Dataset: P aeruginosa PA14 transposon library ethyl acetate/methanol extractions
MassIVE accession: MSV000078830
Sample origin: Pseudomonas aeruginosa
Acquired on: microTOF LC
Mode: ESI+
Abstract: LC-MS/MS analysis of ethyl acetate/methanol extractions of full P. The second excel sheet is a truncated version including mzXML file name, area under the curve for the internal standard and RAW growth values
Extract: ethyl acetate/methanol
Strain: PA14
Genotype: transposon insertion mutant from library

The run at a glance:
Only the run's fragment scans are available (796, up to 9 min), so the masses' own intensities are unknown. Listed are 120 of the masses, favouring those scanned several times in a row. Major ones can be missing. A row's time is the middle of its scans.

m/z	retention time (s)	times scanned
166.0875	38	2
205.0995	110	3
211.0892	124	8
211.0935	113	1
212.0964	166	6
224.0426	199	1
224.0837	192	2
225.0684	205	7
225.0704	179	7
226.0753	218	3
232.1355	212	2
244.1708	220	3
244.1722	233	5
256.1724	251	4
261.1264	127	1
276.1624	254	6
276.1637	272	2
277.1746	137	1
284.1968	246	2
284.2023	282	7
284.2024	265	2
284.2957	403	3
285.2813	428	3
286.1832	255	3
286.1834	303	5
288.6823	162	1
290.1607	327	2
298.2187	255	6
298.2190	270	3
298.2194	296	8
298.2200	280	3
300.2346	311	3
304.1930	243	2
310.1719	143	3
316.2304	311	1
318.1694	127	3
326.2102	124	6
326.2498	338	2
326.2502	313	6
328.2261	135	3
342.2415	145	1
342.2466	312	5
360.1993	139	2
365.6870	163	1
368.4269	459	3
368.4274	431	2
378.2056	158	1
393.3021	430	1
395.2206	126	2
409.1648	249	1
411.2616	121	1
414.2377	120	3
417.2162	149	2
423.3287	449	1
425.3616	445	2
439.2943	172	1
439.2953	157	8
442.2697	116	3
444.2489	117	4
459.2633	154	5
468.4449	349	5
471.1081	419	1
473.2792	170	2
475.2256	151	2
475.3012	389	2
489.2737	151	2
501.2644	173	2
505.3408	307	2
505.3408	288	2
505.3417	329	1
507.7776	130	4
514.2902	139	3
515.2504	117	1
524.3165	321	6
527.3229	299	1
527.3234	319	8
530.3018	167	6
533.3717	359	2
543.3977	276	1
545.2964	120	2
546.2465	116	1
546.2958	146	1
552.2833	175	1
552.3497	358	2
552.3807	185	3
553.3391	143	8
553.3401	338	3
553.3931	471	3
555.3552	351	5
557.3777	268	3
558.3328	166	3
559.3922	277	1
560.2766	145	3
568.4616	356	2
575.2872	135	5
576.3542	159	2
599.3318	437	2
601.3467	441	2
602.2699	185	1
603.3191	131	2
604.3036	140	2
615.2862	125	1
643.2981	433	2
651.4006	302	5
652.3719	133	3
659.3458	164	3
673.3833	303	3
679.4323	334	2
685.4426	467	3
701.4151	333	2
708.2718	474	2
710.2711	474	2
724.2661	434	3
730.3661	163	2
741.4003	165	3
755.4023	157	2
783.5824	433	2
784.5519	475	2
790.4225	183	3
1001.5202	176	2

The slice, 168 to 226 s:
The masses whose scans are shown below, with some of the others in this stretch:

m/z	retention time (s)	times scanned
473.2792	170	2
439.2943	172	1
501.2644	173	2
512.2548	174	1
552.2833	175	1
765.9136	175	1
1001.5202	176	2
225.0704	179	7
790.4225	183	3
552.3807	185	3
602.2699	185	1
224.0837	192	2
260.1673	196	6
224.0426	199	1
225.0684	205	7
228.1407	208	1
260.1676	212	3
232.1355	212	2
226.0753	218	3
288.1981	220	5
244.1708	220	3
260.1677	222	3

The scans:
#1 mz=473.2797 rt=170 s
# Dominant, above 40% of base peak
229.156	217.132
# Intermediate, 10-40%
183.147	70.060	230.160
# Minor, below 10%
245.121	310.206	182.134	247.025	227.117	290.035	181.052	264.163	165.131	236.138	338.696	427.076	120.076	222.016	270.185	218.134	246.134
C25H37N4O5+; most likely C25H36N4O5 as [M+H]+. No structure assigned. Confidence 0.86. Class: Polypeptides. This scan alone may not settle the call.
Structure candidates for C25H36N4O5 [M+H]+, most likely first: 15% CCC(C)C(NC(=O)C1CCCN1C(=O)C(Cc1ccccc1)NC(=O)C1CCCN1)C(=O)O (in silico) | 3% CC(C)CC(NC(=O)C1CCCN1C(=O)C(Cc1ccccc1)NC(=O)C1CCCN1)C(=O)O (in silico) | 82% not listed
Peaks: 120.076: C3H10N3O2+ | 183.147: C10H19N2O+ | 217.132: C13H17N2O+ | 227.117: C14H15N2O+ | 229.156: C11H21N2O3+ | 236.138: C12H18N3O2+ | 246.134: C11H20NO5+ | 270.185: C18H24NO+

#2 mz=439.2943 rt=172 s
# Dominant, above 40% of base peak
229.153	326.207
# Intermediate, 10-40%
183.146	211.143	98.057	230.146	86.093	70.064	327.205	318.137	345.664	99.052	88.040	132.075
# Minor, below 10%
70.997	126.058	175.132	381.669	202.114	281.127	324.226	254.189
Best ion formula, uncertain: C22H39N4O5+. Confidence 0.58.
Structure candidates for C22H38N4O5 [M+H]+, most likely first: 6% CC(C)CC(N)C(=O)N1CCCC1C(=O)N1CCCC1C(=O)NC(CC(C)C)C(=O)O | 4% CCC(C)C(N)C(=O)N1CCCC1C(=O)N1CCCC1C(=O)NC(C(=O)O)C(C)CC (in silico) | 3% CCC(C)C(N)C(=O)N1CCCC1C(=O)N1CCCC1C(=O)NC(CC(C)C)C(=O)O (in silico) | 87% not listed
Peaks: 70.064: C4H8N+ | 88.040: C3H6NO2+ | 132.075: C4H10N3O2+ | 175.132: C9H19O3+ | 211.143: C11H19N2O2+ | 229.153: C11H21N2O3+ | 254.189: C13H24N3O2+ | 281.127: C12H17N4O4+ | 324.226: C17H30N3O3+ | 326.207: C16H28N3O4+

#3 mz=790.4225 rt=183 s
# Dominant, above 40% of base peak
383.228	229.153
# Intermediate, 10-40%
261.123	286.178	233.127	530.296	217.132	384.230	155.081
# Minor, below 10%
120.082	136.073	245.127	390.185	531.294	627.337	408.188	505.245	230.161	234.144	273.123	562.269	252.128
[M+H]+ of C41H55N7O9; probably CCC(C)C(NC(=O)C1CCCN1C(=O)CNC(=O)C1CCCN1C(=O)C(Cc1ccccc1)NC(=O)C1CCCN1C(=O)C(N)Cc1ccc(O)cc1)C(=O)O or a near isomer. Confidence 0.71.
Peaks: 120.082: C8H10N+ | 136.073: C3H10N3O3+ | 155.081: C7H11N2O2+ | 229.153: C11H21N2O3+ | 230.161: C9H20N5O2+ | 252.128: C7H18N5O5+ | 261.123: C14H17N2O3+ | 273.123: C15H17N2O3+

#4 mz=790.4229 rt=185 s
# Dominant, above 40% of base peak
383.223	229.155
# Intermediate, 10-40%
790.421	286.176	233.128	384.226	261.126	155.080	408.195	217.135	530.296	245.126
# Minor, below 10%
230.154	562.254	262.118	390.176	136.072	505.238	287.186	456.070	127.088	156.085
Best ion formula, uncertain: C41H56N7O9+. This scan alone may not settle the call. Confidence 0.68.
Structure candidates for C41H55N7O9 [M+H]+, most likely first: 42% CCC(C)C(NC(=O)C1CCCN1C(=O)CNC(=O)C1CCCN1C(=O)C(Cc1ccccc1)NC(=O)C1CCCN1C(=O)C(N)Cc1ccc(O)cc1)C(=O)O | 58% not listed
Peaks: 127.088: C6H11N2O+ | 136.072: C3H10N3O3+ | 217.135: C13H17N2O+ | 229.155: C11H21N2O3+ | 230.154: C15H20NO+ | 233.128: C13H17N2O2+ | 262.118: C13H16N3O3+ | 790.421: precursor

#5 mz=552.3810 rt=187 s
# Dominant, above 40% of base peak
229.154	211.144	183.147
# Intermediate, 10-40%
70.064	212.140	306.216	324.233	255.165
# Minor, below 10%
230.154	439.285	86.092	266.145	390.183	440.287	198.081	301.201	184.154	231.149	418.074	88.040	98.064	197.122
C28H50N5O6+; most likely C28H49N5O6 as [M+H]+. No structure assigned. Confidence 0.74.
Structure candidates for C28H49N5O6 [M+H]+, most likely first: 15% CC(C)CC(N)C(=O)N1CCCC1C(=O)NC(CC(C)C)C(=O)N1CCCC1C(=O)NC(CC(C)C)C(=O)O | 3% CCC(C)C(N)C(=O)N1CCCC1C(=O)NC(C(=O)N1CCCC1C(=O)NC(C(=O)O)C(C)CC)C(C)CC (in silico) | 82% not listed
Peaks: 70.064: C4H8N+ | 88.040: C3H6NO2+ | 184.154: C8H18N5+ | 197.122: C5H17N4O4+ | 211.144: C11H19N2O2+ | 212.140: C10H18N3O2+ | 229.154: C11H21N2O3+ | 230.154: C15H20NO+ | 231.149: C14H19N2O+ | 255.165: C8H23N4O5+ | 266.145: C8H20N5O5+

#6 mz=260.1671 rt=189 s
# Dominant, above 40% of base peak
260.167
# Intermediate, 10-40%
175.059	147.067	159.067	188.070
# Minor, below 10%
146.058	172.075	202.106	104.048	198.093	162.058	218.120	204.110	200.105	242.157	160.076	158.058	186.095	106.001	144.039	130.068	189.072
C16H22NO2+; most likely C16H21NO2 as [M+H]+. No structure assigned.

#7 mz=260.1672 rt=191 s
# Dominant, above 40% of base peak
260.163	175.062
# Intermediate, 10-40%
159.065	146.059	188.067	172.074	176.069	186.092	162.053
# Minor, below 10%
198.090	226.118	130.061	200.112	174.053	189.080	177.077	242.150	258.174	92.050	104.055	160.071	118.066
Reads as calcium adduct ion (CaC15H26N+). Confidence 0.53.

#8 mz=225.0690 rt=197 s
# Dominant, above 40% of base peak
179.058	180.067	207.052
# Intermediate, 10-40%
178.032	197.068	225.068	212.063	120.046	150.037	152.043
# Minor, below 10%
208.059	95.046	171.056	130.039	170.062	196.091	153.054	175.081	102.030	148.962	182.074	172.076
C13H8N2O2, seen as [M+H]+; assigned to phenazine-1-carboxylic acid, O=C(O)c1cccc2nc3ccccc3nc12.

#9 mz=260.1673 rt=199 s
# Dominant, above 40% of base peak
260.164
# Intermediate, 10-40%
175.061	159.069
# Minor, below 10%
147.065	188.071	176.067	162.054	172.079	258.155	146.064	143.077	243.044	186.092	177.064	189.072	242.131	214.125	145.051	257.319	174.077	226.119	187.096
Reads as calcium adduct ion (CaC15H26N+). Confidence 0.53.

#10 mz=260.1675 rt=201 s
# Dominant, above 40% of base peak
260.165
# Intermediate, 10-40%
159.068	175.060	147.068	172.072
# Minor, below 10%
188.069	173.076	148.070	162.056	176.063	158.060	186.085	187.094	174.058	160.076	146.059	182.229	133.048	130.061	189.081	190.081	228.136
Reads as calcium adduct ion (CaC15H26N+). Confidence 0.70.

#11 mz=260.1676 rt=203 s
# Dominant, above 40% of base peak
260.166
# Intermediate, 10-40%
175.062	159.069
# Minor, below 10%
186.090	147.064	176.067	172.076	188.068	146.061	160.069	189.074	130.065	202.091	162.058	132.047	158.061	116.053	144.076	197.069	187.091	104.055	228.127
Reads as calcium adduct ion (CaC15H26N+). Confidence 0.70.

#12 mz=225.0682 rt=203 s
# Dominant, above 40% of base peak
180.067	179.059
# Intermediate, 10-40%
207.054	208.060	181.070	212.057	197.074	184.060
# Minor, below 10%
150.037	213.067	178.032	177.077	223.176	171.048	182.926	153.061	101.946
[M+H]+ of C13H8N2O2; best candidate, uncertain: phenazine-1-carboxylic acid, O=C(O)c1cccc2nc3ccccc3nc12. Confidence 0.57.
Structure candidates for C13H8N2O2 [M+H]+, most likely first: 57% phenazine-1-carboxylic acid, O=C(O)c1cccc2nc3ccccc3nc12 | 43% not listed
Peaks: 179.059: C12H7N2+ loss of CH2O2 | 207.054: C13H7N2O+ loss of H2O

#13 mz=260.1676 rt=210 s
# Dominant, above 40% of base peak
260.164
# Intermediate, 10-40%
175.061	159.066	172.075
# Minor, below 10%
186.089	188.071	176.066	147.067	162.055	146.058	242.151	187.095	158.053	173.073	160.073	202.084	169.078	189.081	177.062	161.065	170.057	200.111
Reads as calcium adduct ion (CaC15H26N+). Confidence 0.70.

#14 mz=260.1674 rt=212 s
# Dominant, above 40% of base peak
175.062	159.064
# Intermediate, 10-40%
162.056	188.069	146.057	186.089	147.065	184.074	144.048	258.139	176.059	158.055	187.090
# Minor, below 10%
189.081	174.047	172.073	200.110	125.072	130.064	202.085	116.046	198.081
Reads as calcium adduct ion (CaC15H26N+). Confidence 0.70.

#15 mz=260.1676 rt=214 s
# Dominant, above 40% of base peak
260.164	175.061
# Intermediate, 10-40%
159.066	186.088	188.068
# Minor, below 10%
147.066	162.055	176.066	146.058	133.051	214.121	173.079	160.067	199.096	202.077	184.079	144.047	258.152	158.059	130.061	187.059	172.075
Reads as calcium adduct ion (CaC15H26N+). Confidence 0.70.

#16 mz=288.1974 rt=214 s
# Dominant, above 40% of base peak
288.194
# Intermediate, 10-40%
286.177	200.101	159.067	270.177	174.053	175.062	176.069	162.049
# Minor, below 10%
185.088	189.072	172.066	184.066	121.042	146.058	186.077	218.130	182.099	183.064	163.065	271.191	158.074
Best ion formula, uncertain: C18H26NO2+. This scan alone may not settle the call.

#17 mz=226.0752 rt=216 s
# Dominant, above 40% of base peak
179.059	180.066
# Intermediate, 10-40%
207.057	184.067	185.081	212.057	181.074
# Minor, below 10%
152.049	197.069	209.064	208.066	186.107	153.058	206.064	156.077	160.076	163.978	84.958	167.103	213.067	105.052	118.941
Reads as calcium adduct ion (CaC6H18O6+). This scan alone may not settle the call. Confidence 0.68.

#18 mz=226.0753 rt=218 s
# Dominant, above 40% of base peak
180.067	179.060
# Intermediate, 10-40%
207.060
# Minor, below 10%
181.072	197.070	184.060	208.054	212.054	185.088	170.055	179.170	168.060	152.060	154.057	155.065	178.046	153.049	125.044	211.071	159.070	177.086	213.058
Reads as calcium adduct ion (CaC6H18O6+). This scan alone may not settle the call. Confidence 0.77.

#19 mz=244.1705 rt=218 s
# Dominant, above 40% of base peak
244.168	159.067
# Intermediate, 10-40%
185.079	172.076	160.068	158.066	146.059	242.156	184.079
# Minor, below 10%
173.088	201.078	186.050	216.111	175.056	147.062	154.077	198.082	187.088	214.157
[M+H]+ of C16H21NO, probably HHQ, CCCCCCCc1cc(=O)c2ccccc2[nH]1.

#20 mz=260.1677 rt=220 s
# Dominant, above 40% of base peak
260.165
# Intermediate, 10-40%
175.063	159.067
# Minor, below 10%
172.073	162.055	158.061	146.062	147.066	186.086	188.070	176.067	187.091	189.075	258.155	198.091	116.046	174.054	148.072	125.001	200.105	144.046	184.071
Reads as calcium adduct ion (CaC15H26N+). Confidence 0.70.

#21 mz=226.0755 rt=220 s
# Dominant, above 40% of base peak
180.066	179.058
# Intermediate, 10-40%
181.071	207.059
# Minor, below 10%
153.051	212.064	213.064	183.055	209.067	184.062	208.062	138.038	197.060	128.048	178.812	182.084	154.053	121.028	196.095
Reads as calcium adduct ion (CaC6H18O6+). This scan alone may not settle the call. Confidence 0.67.

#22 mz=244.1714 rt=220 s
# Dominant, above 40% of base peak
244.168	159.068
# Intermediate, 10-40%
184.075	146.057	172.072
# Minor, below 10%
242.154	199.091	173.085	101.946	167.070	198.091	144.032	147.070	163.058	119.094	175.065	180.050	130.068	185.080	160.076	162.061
Best ion formula, uncertain: C16H22NO+. This scan alone may not settle the call. Confidence 0.77.
Peaks: 160.076: C10H10NO+ loss of C6H12 | 244.168: precursor

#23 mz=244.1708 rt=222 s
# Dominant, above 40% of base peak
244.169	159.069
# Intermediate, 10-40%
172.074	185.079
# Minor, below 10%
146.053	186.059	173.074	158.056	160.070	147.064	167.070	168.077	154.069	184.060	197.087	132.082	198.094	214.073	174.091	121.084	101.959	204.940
Best ion formula, uncertain: C16H22NO+.

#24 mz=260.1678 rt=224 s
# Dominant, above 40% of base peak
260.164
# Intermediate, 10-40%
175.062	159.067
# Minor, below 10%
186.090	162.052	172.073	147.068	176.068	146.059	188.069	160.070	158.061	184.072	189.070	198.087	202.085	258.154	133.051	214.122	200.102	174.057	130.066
Reads as calcium adduct ion (CaC15H26N+). Confidence 0.82.

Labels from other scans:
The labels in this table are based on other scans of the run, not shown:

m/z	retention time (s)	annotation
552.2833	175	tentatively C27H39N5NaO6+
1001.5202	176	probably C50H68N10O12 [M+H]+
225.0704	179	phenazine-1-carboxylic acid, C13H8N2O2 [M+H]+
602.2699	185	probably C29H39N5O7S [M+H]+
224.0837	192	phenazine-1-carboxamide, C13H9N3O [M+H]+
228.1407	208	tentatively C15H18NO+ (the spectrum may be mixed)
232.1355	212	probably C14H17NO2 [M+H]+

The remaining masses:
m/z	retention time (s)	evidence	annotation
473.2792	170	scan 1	probably C25H36N4O5 [M+H]+
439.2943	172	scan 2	tentatively C22H39N4O5+
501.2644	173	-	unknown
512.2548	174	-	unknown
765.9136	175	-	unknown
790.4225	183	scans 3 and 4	likely CCC(C)C(NC(=O)C1CCCN1C(=O)CNC(=O)C1CCCN1C(=O)C(Cc1ccccc1)NC(=O)C1CCCN1C(=O)C(N)Cc1ccc(O)cc1)C(=O)O or an isomer, C41H55N7O9 [M+H]+
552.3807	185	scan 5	probably C28H49N5O6 [M+H]+
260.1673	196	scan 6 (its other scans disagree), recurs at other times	probably C16H21NO2 [M+H]+ (perhaps background, or a peak's tail)
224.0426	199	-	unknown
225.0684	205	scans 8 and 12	likely phenazine-1-carboxylic acid, C13H8N2O2 [M+H]+
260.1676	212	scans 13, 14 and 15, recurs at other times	probably a calcium adduct ion (perhaps background, or a peak's tail)
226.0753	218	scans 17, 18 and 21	probably a calcium adduct ion
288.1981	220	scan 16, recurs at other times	tentatively C18H26NO2+ (perhaps background, or a peak's tail)
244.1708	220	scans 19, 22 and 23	likely HHQ, C16H21NO [M+H]+
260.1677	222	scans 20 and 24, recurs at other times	probably a calcium adduct ion (perhaps background, or a peak's tail)